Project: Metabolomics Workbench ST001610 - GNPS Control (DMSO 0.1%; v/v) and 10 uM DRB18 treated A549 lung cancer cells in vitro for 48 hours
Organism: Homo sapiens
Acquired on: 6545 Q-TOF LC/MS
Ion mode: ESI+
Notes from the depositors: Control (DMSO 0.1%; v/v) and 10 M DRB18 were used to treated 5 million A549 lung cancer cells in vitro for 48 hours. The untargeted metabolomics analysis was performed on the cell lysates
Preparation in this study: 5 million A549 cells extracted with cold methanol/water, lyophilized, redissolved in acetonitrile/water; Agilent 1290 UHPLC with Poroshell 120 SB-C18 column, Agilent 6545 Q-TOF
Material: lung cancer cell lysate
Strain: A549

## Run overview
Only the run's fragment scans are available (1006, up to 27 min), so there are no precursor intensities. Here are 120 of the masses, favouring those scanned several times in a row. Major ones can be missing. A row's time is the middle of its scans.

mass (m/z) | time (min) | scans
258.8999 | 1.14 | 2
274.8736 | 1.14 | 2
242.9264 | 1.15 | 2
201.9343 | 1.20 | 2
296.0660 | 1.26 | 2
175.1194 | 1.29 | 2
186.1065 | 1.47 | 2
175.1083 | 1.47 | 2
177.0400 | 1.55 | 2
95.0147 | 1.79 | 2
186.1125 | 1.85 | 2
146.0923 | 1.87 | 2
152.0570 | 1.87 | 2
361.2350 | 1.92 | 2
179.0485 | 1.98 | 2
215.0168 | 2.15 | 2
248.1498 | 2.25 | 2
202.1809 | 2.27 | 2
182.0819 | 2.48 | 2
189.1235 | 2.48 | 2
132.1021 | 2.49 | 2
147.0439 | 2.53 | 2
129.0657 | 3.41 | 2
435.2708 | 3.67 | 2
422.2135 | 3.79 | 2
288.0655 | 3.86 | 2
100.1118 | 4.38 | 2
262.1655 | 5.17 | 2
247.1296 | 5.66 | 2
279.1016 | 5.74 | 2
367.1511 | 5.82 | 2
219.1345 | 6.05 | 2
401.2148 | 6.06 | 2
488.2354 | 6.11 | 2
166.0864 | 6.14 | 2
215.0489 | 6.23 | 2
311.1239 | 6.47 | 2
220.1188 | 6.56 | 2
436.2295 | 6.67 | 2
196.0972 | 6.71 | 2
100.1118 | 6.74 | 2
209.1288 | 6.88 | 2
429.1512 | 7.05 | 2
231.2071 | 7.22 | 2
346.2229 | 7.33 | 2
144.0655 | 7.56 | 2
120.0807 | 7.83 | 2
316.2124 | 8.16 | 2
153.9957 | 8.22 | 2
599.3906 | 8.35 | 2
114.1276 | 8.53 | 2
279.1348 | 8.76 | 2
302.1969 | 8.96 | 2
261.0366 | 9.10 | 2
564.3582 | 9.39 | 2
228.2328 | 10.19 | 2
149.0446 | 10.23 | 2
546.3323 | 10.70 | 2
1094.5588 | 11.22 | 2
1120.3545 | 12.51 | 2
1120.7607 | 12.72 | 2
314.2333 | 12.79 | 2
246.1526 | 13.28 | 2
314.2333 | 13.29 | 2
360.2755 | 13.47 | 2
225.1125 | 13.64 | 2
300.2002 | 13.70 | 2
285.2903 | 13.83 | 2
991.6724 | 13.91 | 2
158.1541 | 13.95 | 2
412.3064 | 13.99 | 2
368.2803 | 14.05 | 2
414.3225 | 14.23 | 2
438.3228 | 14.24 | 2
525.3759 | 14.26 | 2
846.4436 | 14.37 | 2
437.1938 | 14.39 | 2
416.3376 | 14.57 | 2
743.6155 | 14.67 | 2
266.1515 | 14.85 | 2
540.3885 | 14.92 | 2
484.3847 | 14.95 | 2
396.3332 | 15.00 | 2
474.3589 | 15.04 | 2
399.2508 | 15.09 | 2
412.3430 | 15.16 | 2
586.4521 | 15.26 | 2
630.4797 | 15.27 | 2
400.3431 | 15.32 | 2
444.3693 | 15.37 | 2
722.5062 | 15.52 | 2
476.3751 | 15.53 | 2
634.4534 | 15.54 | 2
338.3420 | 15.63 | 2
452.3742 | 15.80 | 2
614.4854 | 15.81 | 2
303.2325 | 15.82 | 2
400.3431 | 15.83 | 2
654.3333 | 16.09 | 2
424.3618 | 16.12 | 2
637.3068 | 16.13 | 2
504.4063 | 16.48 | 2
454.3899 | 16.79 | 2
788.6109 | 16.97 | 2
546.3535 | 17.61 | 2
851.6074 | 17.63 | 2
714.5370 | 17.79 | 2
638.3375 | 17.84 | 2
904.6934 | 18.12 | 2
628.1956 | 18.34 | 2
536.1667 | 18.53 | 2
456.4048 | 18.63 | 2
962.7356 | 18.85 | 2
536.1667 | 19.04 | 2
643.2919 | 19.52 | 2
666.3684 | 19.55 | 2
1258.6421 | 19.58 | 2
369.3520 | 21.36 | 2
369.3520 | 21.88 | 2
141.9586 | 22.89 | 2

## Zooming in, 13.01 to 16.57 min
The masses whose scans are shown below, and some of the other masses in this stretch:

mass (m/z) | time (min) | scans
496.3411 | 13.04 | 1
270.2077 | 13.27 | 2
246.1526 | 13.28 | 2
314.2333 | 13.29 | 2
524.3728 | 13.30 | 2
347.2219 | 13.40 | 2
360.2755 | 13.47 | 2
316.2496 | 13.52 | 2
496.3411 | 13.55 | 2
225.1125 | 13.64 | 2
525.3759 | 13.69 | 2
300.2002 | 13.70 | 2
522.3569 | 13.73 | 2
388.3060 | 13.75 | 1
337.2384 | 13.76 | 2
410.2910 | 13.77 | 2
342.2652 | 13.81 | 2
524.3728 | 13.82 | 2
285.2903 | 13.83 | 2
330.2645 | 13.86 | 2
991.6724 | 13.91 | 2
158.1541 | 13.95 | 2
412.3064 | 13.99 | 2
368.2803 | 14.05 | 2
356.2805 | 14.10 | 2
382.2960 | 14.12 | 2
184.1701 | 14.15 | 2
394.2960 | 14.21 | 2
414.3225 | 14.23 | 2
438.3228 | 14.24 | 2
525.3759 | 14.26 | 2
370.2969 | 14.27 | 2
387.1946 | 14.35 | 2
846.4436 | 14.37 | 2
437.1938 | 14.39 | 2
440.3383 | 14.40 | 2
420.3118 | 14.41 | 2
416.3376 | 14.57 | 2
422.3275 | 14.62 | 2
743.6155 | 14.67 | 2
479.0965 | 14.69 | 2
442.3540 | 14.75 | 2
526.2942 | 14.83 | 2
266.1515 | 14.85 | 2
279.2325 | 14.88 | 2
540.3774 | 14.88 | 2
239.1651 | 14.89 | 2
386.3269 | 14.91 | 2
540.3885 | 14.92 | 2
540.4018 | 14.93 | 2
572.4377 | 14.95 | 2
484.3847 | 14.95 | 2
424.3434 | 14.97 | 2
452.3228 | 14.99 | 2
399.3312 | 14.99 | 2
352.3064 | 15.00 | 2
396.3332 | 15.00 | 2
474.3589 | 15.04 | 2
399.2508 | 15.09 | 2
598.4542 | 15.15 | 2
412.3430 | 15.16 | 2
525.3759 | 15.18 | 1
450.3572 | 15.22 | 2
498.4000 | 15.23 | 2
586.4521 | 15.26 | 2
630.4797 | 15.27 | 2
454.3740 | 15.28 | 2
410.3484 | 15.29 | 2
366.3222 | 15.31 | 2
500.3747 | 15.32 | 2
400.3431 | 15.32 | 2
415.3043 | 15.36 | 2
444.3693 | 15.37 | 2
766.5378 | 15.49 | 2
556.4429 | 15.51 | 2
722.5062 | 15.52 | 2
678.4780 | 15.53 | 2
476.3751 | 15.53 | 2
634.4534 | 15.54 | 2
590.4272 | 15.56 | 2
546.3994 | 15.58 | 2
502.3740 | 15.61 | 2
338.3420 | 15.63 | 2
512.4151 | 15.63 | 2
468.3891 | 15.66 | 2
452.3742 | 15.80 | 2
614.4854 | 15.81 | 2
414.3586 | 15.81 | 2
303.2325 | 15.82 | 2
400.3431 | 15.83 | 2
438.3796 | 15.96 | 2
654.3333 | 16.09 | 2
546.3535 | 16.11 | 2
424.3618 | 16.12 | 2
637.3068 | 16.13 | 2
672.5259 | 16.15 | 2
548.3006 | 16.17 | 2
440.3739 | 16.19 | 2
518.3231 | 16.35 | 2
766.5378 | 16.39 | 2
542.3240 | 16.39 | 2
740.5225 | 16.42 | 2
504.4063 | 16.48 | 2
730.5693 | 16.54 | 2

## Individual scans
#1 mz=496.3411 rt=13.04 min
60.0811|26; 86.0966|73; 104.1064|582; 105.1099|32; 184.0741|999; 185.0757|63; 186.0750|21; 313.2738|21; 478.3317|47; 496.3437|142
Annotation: lysophosphatidylcholine; LPC 16:0; C24H50NO7P; [M+H]+. Branching and the place of the chain on the backbone are not determined.
Fragment ions: 86.0966: C5H12N+ | 104.1064: C5H14NO+ | 496.3437: C24H51NO7P+ (precursor)

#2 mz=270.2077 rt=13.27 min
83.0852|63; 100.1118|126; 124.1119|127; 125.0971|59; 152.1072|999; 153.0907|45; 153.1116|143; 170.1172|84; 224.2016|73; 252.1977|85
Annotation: C15H28NO3+; most likely C15H27NO3 as [M+H]+. No structure assigned.
Fragment ions: 83.0852: C6H11+ | 100.1118: C6H14N+ | 124.1119: C8H14N+ | 152.1072: C9H14NO+ | 153.0907: C9H13O2+ | 170.1172: C9H16NO2+

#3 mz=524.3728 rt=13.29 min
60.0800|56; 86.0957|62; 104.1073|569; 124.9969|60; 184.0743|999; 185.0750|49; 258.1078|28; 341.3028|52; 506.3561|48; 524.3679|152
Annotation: Lipid: LPC 18:0 (C26H54NO7P, [M+H]+).
Fragment ions: 60.0800: C3H10N+ | 86.0957: C5H12N+ | 104.1073: C5H14NO+ | 524.3679: C26H55NO7P+ (precursor)

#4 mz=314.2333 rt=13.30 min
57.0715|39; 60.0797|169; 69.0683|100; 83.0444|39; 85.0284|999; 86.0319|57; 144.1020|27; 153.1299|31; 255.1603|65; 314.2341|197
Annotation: Lipid: CAR 10:1 (C17H31NO4, [M+H]+). The chain is known only by its carbons and double bonds.
Fragment ions: 60.0797: C3H10N+ | 85.0284: C4H5O2+ | 314.2341: C17H32NO4+ (precursor)

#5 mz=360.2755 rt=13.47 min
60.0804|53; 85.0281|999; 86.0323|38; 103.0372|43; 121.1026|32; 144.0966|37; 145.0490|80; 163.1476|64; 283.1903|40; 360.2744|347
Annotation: [M+H]+ of CAR 12:0;O, C19H37NO5 (rule-based lipid annotation).
Fragment ions: 60.0804: C3H10N+ | 85.0281: C4H5O2+ | 145.0490: C6H9O4+ | 163.1476: C12H19+ | 283.1903: C16H27O4+ | 360.2744: C19H38NO5+ (precursor)

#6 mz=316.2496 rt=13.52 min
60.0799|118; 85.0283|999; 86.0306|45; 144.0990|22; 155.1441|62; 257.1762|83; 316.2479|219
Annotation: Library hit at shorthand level: CAR 10:0 | C17H33NO4 | [M+H]+. Compound class: acylcarnitine.
Fragment ions: 60.0799: C3H10N+ | 85.0283: C4H5O2+ | 316.2479: C17H34NO4+ (precursor)

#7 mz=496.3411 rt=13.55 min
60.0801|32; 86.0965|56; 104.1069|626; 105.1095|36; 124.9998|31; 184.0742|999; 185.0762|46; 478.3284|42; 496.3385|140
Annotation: [M+H]+ of LPC 16:0, C24H50NO7P (rule-based lipid annotation). Branching and the place of the chain on the backbone are not determined.
Fragment ions: 86.0965: C5H12N+ | 104.1069: C5H14NO+ | 478.3284: C24H49NO6P+ loss of H2O | 496.3385: C24H51NO7P+ (precursor)

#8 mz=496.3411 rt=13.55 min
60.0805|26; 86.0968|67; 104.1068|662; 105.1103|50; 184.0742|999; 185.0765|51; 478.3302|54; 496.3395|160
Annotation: Fragments are those of a lysophosphatidylcholine. Mass fits LPC 16:0, C24H50NO7P, as [M+H]+.
Fragment ions: 86.0968: C5H12N+ | 104.1068: C5H14NO+ | 478.3302: C24H49NO6P+ loss of H2O | 496.3395: C24H51NO7P+ (precursor)

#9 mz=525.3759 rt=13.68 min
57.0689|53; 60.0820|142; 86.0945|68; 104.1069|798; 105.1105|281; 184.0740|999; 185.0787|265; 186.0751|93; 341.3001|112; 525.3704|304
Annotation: Composition C26H55NO7P+; not identified further. Likely class: Glycerophospholipids. What was isolated is the M+1 isotope of that ion.

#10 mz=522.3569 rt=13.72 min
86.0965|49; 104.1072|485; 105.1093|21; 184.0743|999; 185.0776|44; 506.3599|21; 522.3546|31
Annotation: Lipid: LPC 18:1 (C26H52NO7P, [M+H]+).
Fragment ions: 86.0965: C5H12N+ | 104.1072: C5H14NO+ | 522.3546: C26H53NO7P+ (precursor)

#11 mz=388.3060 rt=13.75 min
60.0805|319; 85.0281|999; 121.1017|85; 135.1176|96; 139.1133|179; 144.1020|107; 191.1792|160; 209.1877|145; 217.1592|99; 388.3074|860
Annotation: Fragments are those of a acylcarnitine. Mass fits CAR 14:0;O, C21H41NO5, as [M+H]+.
Fragment ions: 60.0805: C3H10N+ | 85.0281: C4H5O2+ | 121.1017: C9H13+ | 135.1176: C10H15+ | 144.1020: C7H14NO2+ | 191.1792: C14H23+ | 388.3074: C21H42NO5+ (precursor)

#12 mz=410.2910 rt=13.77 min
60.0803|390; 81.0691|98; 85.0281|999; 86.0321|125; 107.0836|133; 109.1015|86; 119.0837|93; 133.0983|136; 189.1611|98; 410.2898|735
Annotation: Lipid: CAR 16:3;O (C23H39NO5, [M+H]+). Only the carbons, unsaturation and extra oxygens of the chain are known.
Fragment ions: 60.0803: C3H10N+ | 81.0691: C6H9+ | 85.0281: C4H5O2+ | 109.1015: C8H13+ | 410.2898: C23H40NO5+ (precursor)

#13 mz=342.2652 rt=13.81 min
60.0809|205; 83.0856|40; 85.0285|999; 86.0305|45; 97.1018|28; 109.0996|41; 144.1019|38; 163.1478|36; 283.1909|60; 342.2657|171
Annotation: Fragments are those of a acylcarnitine. Mass fits CAR 12:1, C19H35NO4, as [M+H]+.
Fragment ions: 60.0809: C3H10N+ | 83.0856: C6H11+ | 85.0285: C4H5O2+ | 283.1909: C16H27O4+ loss of C3H9N | 342.2657: C19H36NO4+ (precursor)

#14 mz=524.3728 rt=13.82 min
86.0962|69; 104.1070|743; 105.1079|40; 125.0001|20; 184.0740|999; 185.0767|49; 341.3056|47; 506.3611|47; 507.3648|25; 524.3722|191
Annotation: Lipid: LPC 18:0 (C26H54NO7P, [M+H]+).
Fragment ions: 86.0962: C5H12N+ | 104.1070: C5H14NO+ | 341.3056: C21H41O3+ | 506.3611: C26H53NO6P+ loss of H2O | 524.3722: C26H55NO7P+ (precursor)

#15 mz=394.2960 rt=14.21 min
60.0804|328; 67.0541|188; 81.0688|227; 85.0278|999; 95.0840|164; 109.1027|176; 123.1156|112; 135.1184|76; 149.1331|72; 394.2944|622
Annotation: Composition C23H40NO4+; not identified further. Likely class: Fatty Acyls. A better scan would help confirm this.
Fragment ions: 60.0804: C3H10N+ | 67.0541: C5H7+ | 81.0688: C6H9+ | 85.0278: C4H5O2+ | 149.1331: C11H17+ | 394.2944: C23H40NO4+ (precursor)

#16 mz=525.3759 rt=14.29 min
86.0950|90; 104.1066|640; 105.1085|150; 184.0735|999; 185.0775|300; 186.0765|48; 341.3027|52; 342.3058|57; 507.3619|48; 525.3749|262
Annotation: Composition C26H55NO7P+; not identified further. Likely class: Glycerophospholipids. What was isolated is the M+1 isotope of that ion.

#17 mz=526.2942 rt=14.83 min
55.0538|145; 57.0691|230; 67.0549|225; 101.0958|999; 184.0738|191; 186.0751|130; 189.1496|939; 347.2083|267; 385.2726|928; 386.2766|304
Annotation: Tentative composition C27H45NO7P+. Likely class: Glycerophospholipids.
Fragment ions: 55.0538: C4H7+ | 57.0691: C4H9+ | 67.0549: C5H7+ | 101.0958: C6H13O+ | 184.0738: C5H15NO4P+ | 186.0751: C8H12NO4+ | 347.2083: C20H29NO4+• | 385.2726: C25H37O3+

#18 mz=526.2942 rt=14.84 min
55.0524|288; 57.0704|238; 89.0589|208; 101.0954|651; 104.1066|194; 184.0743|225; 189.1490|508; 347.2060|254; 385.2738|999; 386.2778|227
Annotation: Tentative composition C27H45NO7P+. Likely class: Glycerophospholipids.
Fragment ions: 57.0704: C4H9+ | 101.0954: C6H13O+ | 104.1066: C5H14NO+ | 189.1490: C10H21O3+ | 385.2738: C25H37O3+

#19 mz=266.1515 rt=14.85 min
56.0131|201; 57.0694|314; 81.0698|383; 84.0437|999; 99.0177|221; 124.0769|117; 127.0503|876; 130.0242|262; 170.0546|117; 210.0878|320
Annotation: C13H20N3O3+; most likely C13H19N3O3 as [M+H]+. No structure assigned.
Structure candidates for C13H19N3O3 [M+H]+, most likely first: C=CCn1c(=O)n(CC=C)c(=O)n(C(C)(C)C)c1=O (in silico), p=0.10 | 1-butyl-3,5-bis(prop-2-enyl)-1,3,5-triazinane-2,4,6-trione, C=CCn1c(=O)n(CC=C)c(=O)n(CCCC)c1=O, p=0.04 | none of these, p=0.86
Fragment ions: 56.0131: C2H2NO+ | 57.0694: C4H9+ | 81.0698: C6H9+ | 84.0437: C4H6NO+ | 127.0503: C5H7N2O2+ | 130.0242: C3H4N3O3+ | 210.0878: C9H12N3O3+ loss of C4H8

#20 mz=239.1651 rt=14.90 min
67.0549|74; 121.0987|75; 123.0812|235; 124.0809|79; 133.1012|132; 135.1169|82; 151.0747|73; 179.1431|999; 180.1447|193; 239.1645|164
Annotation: C14H23O3+; most likely C14H22O3 as [M+H]+. No structure assigned.
Structure candidates for C14H22O3 [M+H]+, most likely first: CC(=O)OC1CC2(C)C(=CC1O)CCCC2C (in silico), p=0.12 | methyl 2-methyl-4-oxo-6-pentylcyclohex-2-ene-1-carboxylate, CCCCCC1CC(=O)C=C(C)C1C(=O)OC, p=0.05 | none of these, p=0.83
Fragment ions: 67.0549: C5H7+ | 123.0812: C8H11O+ | 133.1012: C10H13+ | 135.1169: C10H15+ | 151.0747: C9H11O2+ loss of C5H12O | 179.1431: C12H19O+ loss of C2H4O2 | 239.1645: C14H23O3+ (precursor)

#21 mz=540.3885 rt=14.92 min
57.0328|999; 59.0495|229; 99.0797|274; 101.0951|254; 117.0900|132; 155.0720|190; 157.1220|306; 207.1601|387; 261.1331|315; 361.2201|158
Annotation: By mass alone: 157.1220 C9H17O2+, 59.0495 C3H7O+, 57.0328 C3H5O+.

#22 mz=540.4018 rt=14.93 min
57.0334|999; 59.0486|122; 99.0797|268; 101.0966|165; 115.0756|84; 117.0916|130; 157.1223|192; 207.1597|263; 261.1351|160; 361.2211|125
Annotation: By mass alone: 157.1223 C9H17O2+, 115.0756 C6H11O2+, 59.0486 C3H7O+, 57.0334 C3H5O+. Tentative formulas, best first: C29H54N3O6+ 0.20.

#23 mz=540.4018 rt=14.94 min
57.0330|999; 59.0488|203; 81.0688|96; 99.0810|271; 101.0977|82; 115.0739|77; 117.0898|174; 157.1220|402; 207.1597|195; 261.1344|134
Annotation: By mass alone: 157.1220 C9H17O2+, 59.0488 C3H7O+, 57.0330 C3H5O+. Tentative formulas, best first: C29H54N3O6+ 0.11.

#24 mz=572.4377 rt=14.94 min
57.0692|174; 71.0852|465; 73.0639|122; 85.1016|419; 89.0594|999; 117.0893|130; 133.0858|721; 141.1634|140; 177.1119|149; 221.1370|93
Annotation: [M+NH4]+ of C28H58O10; a weak lead is CCCCCCCCCCOCCOCCOCCOCCOCCOCCOCCOCCOCCO or something close to it. Likely class: Organooxygen compounds.
Fragment ions: 57.0692: C4H9+ | 71.0852: C5H11+ | 73.0639: C4H9O+ | 85.1016: C6H13+ | 89.0594: C4H9O2+ | 133.0858: C6H13O3+ | 141.1634: C10H21+ | 177.1119: C8H17O4+

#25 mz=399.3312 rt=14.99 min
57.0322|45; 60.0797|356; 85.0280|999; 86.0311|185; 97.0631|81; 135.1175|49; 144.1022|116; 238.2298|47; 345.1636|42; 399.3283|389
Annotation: By mass alone: 144.1022 C7H14NO2+, 85.0280 C4H5O2+.

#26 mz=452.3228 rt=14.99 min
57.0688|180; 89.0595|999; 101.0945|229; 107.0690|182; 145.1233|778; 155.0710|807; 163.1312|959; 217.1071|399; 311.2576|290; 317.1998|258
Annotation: Composition C22H46NO8+; not identified further. A better scan would help confirm this.

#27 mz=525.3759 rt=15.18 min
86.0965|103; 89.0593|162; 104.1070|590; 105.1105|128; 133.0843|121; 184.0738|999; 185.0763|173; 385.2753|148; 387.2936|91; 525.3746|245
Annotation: Composition C26H55NO7P+; not identified further. Likely class: Glycerophospholipids. What was isolated is the M+1 isotope of that ion.

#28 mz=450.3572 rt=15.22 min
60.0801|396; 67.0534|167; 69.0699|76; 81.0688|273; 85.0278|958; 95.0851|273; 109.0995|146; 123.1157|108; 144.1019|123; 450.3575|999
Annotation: By mass alone: 144.1019 C7H14NO2+, 95.0851 C7H11+, 85.0278 C4H5O2+, 69.0699 C5H9+, 60.0801 C3H10N+.

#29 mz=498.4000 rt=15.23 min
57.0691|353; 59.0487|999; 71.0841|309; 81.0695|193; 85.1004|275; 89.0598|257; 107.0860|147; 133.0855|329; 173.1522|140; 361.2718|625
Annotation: C25H56NO8+; most likely C25H52O8 as [M+NH4]+. No structure assigned. Likely class: Organooxygen compounds. A better scan would help confirm this.
Structure candidates for C25H52O8 [M+NH4]+, most likely first: CCCCOCC(C)OCC(C)OCC(C)OCC(C)OCC(C)OCC(C)OCC(C)O, p=0.12 | none of these, p=0.88
Fragment ions: 57.0691: C4H9+ | 59.0487: C3H7O+ | 81.0695: C6H9+ | 85.1004: C6H13+ | 89.0598: C4H9O2+ | 107.0860: C8H11+ | 133.0855: C6H13O3+

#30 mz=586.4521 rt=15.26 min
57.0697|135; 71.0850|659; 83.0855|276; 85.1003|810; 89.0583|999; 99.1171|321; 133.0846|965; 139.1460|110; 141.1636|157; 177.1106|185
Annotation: Tentative composition C29H64NO10+. This spectrum alone may not be enough to confirm it.

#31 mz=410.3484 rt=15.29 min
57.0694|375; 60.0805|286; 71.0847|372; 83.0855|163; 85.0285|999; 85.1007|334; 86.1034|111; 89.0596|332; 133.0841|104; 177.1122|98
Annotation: By mass alone: 89.0596 C4H9O2+, 85.1007 C6H13+, 85.0285 C4H5O2+, 83.0855 C6H11+, 60.0805 C3H10N+, 57.0694 C4H9+.

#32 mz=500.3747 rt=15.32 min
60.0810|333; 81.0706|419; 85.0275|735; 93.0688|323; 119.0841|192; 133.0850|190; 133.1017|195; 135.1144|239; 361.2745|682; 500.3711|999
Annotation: A weak lead: CAR 24:6, C31H50NO4, [M]+.
Fragment ions: 60.0810: C3H10N+ | 81.0706: C6H9+ | 85.0275: C4H5O2+ | 93.0688: C7H9+ | 133.1017: C10H13+ | 361.2745: C23H37O3+ | 500.3711: C31H50NO4+ (precursor)

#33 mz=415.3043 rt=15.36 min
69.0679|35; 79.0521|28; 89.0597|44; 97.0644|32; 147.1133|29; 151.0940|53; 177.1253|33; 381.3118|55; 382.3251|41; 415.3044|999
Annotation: By mass alone: 97.0644 C6H9O+, 89.0597 C4H9O2+.

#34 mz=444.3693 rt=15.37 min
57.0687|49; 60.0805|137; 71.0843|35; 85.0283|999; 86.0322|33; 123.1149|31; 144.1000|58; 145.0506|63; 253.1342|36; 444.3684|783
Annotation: CAR 18:0;O, C25H49NO5, [M+H]+; acylcarnitine by its class-specific fragments.
Fragment ions: 60.0805: C3H10N+ | 85.0283: C4H5O2+ | 444.3684: C25H50NO5+ (precursor)

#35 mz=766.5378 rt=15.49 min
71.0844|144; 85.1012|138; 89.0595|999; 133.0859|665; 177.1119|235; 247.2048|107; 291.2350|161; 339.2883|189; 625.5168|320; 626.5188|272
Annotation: [M+H]+ of PE 38:5, C43H76NO8P (rule-based lipid annotation).
Fragment ions: 85.1012: C6H13+ | 247.2048: C17H27O+ | 339.2883: C21H39O3+

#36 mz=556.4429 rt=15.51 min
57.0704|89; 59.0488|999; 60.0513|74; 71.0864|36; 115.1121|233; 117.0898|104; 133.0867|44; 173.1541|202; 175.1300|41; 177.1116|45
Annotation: C28H62NO9+; most likely C28H58O9 as [M+NH4]+. No structure assigned. Likely class: Organooxygen compounds.
Structure candidates for C28H58O9 [M+NH4]+, most likely first: CCCCOCC(C)OCC(C)OCC(C)OCC(C)OCC(C)OCC(C)OCC(C)OCC(C)O, p=0.49 | CCCCOC(C)COC(C)COC(C)COC(C)COC(C)COC(C)COC(C)COC(C)CO, p=0.08 | none of these, p=0.43
Fragment ions: 57.0704: C4H9+ | 59.0488: C3H7O+ | 115.1121: C7H15O+ | 133.0867: C6H13O3+ | 173.1541: C10H21O2+ | 177.1116: C8H17O4+

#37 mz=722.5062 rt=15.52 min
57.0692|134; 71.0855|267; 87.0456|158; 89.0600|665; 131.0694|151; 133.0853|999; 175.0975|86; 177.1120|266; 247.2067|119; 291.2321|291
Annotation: [M+NH4]+ of C37H68O12; a weak lead is CCCCCCCCCc1ccc(OCCOCCOCCOCCOCCOCCOCCOCCOCCOCCOCCO)cc1 or something close to it. Likely class: Phenol ethers.
Structure candidates for C37H68O12 [M+NH4]+, most likely first: CCCCCCCCCc1ccc(OCCOCCOCCOCCOCCOCCOCCOCCOCCOCCOCCO)cc1, p=0.37 | CCCCCCC(C)(C)c1ccc(OCCOCCOCCOCCOCCOCCOCCOCCOCCOCCOCCO)cc1, p=0.11 | CCC(C)CCC(CC)c1ccc(OCCOCCOCCOCCOCCOCCOCCOCCOCCOCCOCCO)cc1, p=0.06 | none of these, p=0.46
Fragment ions: 57.0692: C4H9+ | 71.0855: C5H11+ | 89.0600: C4H9O2+ | 131.0694: C6H11O3+ | 133.0853: C6H13O3+ | 177.1120: C8H17O4+ | 291.2321: C19H31O2+

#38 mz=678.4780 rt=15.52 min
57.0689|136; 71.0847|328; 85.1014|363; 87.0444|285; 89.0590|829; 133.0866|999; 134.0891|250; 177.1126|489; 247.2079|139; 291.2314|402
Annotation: C35H68NO11+; most likely C35H64O11 as [M+NH4]+. No structure assigned. Likely class: Phenol ethers.
Structure candidates for C35H64O11 [M+NH4]+, most likely first: CCCCCCCCCc1ccc(OCCOCCOCCOCCOCCOCCOCCOCCOCCOCCO)cc1, p=0.29 | CCCCCCC(C)(C)c1ccc(OCCOCCOCCOCCOCCOCCOCCOCCOCCOCCO)cc1, p=0.14 | CC(C)C(C)CC(C)(C)c1ccc(OCCOCCOCCOCCOCCOCCOCCOCCOCCOCCO)cc1, p=0.06 | CC(C)CCCCCCc1ccc(OCCOCCOCCOCCOCCOCCOCCOCCOCCOCCO)cc1, p=0.03 | none of these, p=0.48
Fragment ions: 57.0689: C4H9+ | 71.0847: C5H11+ | 85.1014: C6H13+ | 87.0444: C4H7O2+ | 89.0590: C4H9O2+ | 133.0866: C6H13O3+ | 177.1126: C8H17O4+ | 291.2314: C19H31O2+

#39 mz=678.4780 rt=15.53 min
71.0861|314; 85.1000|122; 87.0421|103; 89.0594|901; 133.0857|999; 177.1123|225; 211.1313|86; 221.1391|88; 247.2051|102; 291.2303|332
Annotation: C35H68NO11+; most likely C35H64O11 as [M+NH4]+. No structure assigned. Likely class: Phenol ethers.
Structure candidates for C35H64O11 [M+NH4]+, most likely first: CCCCCCCCCc1ccc(OCCOCCOCCOCCOCCOCCOCCOCCOCCOCCO)cc1, p=0.29 | CCCCCCC(C)(C)c1ccc(OCCOCCOCCOCCOCCOCCOCCOCCOCCOCCO)cc1, p=0.14 | CC(C)C(C)CC(C)(C)c1ccc(OCCOCCOCCOCCOCCOCCOCCOCCOCCOCCO)cc1, p=0.06 | CC(C)CCCCCCc1ccc(OCCOCCOCCOCCOCCOCCOCCOCCOCCOCCO)cc1, p=0.03 | none of these, p=0.48
Fragment ions: 71.0861: C5H11+ | 89.0594: C4H9O2+ | 133.0857: C6H13O3+ | 177.1123: C8H17O4+ | 247.2051: C17H27O+ | 291.2303: C19H31O2+

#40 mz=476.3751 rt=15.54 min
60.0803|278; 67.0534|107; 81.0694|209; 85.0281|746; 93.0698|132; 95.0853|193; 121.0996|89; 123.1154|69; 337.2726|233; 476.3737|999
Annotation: [M+H]+ of CAR 22:4, C29H49NO4 (rule-based lipid annotation).
Fragment ions: 60.0803: C3H10N+ | 67.0534: C5H7+ | 81.0694: C6H9+ | 85.0281: C4H5O2+ | 93.0698: C7H9+ | 95.0853: C7H11+ | 337.2726: C21H37O3+ | 476.3737: C29H50NO4+ (precursor)

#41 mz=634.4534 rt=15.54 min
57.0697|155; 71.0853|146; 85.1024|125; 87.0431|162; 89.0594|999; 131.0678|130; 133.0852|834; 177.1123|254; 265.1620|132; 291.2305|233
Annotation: [M+NH4]+ of C33H60O10. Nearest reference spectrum Nonoxynol-9, CCCCCCCCCc1ccc(OCCOCCOCCOCCOCCOCCOCCOCCOCCO)cc1; the fit is partial, so an isomer is as likely. (Benzenoids / Phenol ethers).
Fragment ions: 57.0697: C4H9+ | 71.0853: C5H11+ | 87.0431: C4H7O2+ | 89.0594: C4H9O2+ | 133.0852: C6H13O3+ | 177.1123: C8H17O4+ | 291.2305: C19H31O2+

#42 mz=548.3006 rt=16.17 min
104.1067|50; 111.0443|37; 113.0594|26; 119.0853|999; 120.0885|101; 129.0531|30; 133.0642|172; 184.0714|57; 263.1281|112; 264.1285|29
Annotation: By mass alone: 119.0853 C9H11+, 104.1067 C5H14NO+.

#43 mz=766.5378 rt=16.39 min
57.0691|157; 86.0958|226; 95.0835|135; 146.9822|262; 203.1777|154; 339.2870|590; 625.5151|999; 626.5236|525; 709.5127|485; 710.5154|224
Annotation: Tentative composition C43H77NO8P+.

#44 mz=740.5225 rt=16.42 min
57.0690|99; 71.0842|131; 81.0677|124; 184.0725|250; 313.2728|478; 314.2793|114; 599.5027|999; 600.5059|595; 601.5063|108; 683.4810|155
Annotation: Tentative composition C41H75NO8P+. Likely class: Glycerophospholipids. A better scan would help confirm this.
Fragment ions: 57.0690: C4H9+ | 184.0725: C5H15NO4P+ | 313.2728: C19H37O3+ | 599.5027: C39H67O4+

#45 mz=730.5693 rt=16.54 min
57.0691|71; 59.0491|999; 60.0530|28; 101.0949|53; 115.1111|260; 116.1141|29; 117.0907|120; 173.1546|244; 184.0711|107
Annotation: C37H80NO12+; most likely C37H76O12 as [M+NH4]+. No structure assigned. Likely class: Organooxygen compounds.
Structure candidates for C37H76O12 [M+NH4]+, most likely first: CCCCOCC(C)OCC(C)OCC(C)OCC(C)OCC(C)OCC(C)OCC(C)OCC(C)OCC(C)OCC(C)OCC(C)O, p=0.35 | CCCCOC(C)COC(C)COC(C)COC(C)COC(C)COC(C)COC(C)COC(C)COC(C)COC(C)COC(C)CO, p=0.20 | CCCCOCCCOCCCOCCCOCCCOCCCOCCCOCCCOCCCOCCCOCCCOCCCO, p=0.03 | none of these, p=0.42
Fragment ions: 57.0691: C4H9+ | 59.0491: C3H7O+ | 101.0949: C6H13O+ | 115.1111: C7H15O+ | 117.0907: C6H13O2+

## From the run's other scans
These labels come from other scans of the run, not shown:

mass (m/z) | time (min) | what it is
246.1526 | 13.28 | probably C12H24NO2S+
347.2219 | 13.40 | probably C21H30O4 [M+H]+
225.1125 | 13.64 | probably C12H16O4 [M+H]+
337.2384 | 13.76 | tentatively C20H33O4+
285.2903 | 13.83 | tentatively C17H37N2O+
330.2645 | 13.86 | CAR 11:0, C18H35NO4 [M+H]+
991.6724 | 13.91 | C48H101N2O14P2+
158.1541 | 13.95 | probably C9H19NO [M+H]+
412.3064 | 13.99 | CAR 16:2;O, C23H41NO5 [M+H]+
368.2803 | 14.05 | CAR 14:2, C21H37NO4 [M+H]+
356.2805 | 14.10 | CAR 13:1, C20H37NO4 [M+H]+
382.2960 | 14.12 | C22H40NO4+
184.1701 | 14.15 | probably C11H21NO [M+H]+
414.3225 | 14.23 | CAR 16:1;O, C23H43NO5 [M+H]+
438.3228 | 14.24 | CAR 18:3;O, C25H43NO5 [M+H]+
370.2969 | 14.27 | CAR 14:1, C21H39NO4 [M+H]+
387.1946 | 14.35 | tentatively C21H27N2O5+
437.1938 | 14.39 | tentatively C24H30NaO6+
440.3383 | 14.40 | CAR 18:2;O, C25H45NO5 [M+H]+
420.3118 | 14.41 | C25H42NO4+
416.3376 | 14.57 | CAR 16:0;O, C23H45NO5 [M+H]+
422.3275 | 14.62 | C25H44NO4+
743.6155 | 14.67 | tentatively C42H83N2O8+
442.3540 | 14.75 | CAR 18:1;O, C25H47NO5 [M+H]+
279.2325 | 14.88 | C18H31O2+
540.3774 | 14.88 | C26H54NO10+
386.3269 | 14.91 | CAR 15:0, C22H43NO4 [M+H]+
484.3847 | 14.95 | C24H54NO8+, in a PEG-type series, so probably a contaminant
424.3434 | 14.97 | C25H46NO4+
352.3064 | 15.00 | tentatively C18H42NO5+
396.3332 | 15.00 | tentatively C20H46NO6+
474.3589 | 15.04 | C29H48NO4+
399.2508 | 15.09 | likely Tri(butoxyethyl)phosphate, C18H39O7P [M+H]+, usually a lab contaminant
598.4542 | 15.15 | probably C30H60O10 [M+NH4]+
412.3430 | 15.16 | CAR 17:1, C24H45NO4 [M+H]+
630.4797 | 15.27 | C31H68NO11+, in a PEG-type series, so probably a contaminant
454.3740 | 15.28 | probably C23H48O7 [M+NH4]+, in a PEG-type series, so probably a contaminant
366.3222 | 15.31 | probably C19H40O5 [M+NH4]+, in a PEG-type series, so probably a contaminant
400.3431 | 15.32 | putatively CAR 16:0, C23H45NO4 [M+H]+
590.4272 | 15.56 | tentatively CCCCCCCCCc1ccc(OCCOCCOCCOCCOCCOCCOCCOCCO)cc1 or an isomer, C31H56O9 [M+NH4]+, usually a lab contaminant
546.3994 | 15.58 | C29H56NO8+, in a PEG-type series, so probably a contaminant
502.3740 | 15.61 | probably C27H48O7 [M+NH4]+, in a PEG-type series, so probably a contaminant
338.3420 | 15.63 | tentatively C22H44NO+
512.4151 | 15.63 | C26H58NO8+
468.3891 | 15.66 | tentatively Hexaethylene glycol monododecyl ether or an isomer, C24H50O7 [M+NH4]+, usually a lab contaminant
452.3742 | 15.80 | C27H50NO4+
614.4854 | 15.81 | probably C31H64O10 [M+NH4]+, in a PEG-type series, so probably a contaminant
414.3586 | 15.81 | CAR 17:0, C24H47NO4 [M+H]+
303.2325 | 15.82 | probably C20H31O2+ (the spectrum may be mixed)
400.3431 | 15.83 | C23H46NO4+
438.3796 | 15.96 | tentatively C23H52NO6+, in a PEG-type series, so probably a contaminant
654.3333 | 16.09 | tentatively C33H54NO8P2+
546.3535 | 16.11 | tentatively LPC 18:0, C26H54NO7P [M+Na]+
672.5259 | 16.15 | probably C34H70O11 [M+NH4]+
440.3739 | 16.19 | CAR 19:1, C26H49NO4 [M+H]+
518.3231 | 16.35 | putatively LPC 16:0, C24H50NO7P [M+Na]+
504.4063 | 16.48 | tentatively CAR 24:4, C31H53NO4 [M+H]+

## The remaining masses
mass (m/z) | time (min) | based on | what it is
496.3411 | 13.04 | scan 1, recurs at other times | LPC 16:0, C24H50NO7P [M+H]+ (perhaps background, or a peak's tail)
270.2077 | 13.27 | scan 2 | probably C15H27NO3 [M+H]+
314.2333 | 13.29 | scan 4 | CAR 10:1, C17H31NO4 [M+H]+
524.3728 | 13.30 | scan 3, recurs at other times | LPC 18:0, C26H54NO7P [M+H]+ (perhaps background, or a peak's tail)
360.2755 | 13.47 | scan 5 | CAR 12:0;O, C19H37NO5 [M+H]+
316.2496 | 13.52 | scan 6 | putatively CAR 10:0, C17H33NO4 [M+H]+
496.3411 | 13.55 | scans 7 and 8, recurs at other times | LPC 16:0, C24H50NO7P [M+H]+ (perhaps background, or a peak's tail)
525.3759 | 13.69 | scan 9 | perhaps an isotope peak of C26H55NO7P+
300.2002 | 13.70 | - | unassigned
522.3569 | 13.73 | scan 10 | LPC 18:1, C26H52NO7P [M+H]+
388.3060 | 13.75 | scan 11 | CAR 14:0;O, C21H41NO5 [M+H]+
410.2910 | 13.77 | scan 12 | CAR 16:3;O, C23H39NO5 [M+H]+
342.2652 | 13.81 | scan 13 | CAR 12:1, C19H35NO4 [M+H]+
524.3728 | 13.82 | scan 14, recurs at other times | LPC 18:0, C26H54NO7P [M+H]+ (perhaps background, or a peak's tail)
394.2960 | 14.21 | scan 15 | probably C23H40NO4+
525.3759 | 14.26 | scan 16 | perhaps an isotope peak of C26H55NO7P+
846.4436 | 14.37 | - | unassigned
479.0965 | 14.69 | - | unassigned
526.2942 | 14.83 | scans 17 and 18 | tentatively C27H45NO7P+
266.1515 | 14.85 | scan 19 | probably C13H19N3O3 [M+H]+
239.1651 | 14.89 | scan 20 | probably C14H22O3 [M+H]+
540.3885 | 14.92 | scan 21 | unassigned
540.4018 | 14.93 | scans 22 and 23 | unassigned
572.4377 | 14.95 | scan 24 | tentatively CCCCCCCCCCOCCOCCOCCOCCOCCOCCOCCOCCOCCO or an isomer, C28H58O10 [M+NH4]+, usually a lab contaminant
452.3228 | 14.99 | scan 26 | probably C22H46NO8+
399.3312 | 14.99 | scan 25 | unassigned
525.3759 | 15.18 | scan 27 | perhaps an isotope peak of C26H55NO7P+
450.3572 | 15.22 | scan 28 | unassigned
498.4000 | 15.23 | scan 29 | probably C25H52O8 [M+NH4]+, in a PEG-type series, so probably a contaminant
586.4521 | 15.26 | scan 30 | tentatively C29H64NO10+, in a PEG-type series, so probably a contaminant
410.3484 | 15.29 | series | likely an ethoxylated polymer, one of a series with steps of C2H4O
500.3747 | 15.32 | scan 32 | tentatively CAR 24:6, C31H50NO4 [M]+
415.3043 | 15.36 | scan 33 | unassigned
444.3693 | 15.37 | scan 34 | CAR 18:0;O, C25H49NO5 [M+H]+
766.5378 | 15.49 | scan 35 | PE 38:5, C43H76NO8P [M+H]+
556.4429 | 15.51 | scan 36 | probably C28H58O9 [M+NH4]+
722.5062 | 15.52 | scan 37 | tentatively CCCCCCCCCc1ccc(OCCOCCOCCOCCOCCOCCOCCOCCOCCOCCOCCO)cc1 or an isomer, C37H68O12 [M+NH4]+, usually a lab contaminant
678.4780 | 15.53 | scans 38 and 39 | probably C35H64O11 [M+NH4]+, in a PEG-type series, so probably a contaminant
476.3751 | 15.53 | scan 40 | CAR 22:4, C29H49NO4 [M+H]+
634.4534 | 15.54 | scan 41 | tentatively Nonoxynol-9 or an isomer, C33H60O10 [M+NH4]+, usually a lab contaminant
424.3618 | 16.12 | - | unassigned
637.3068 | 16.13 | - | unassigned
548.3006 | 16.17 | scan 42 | unassigned
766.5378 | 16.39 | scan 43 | tentatively C43H77NO8P+
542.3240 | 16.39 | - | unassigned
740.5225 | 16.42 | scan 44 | tentatively C41H75NO8P+
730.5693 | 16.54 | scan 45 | probably C37H76O12 [M+NH4]+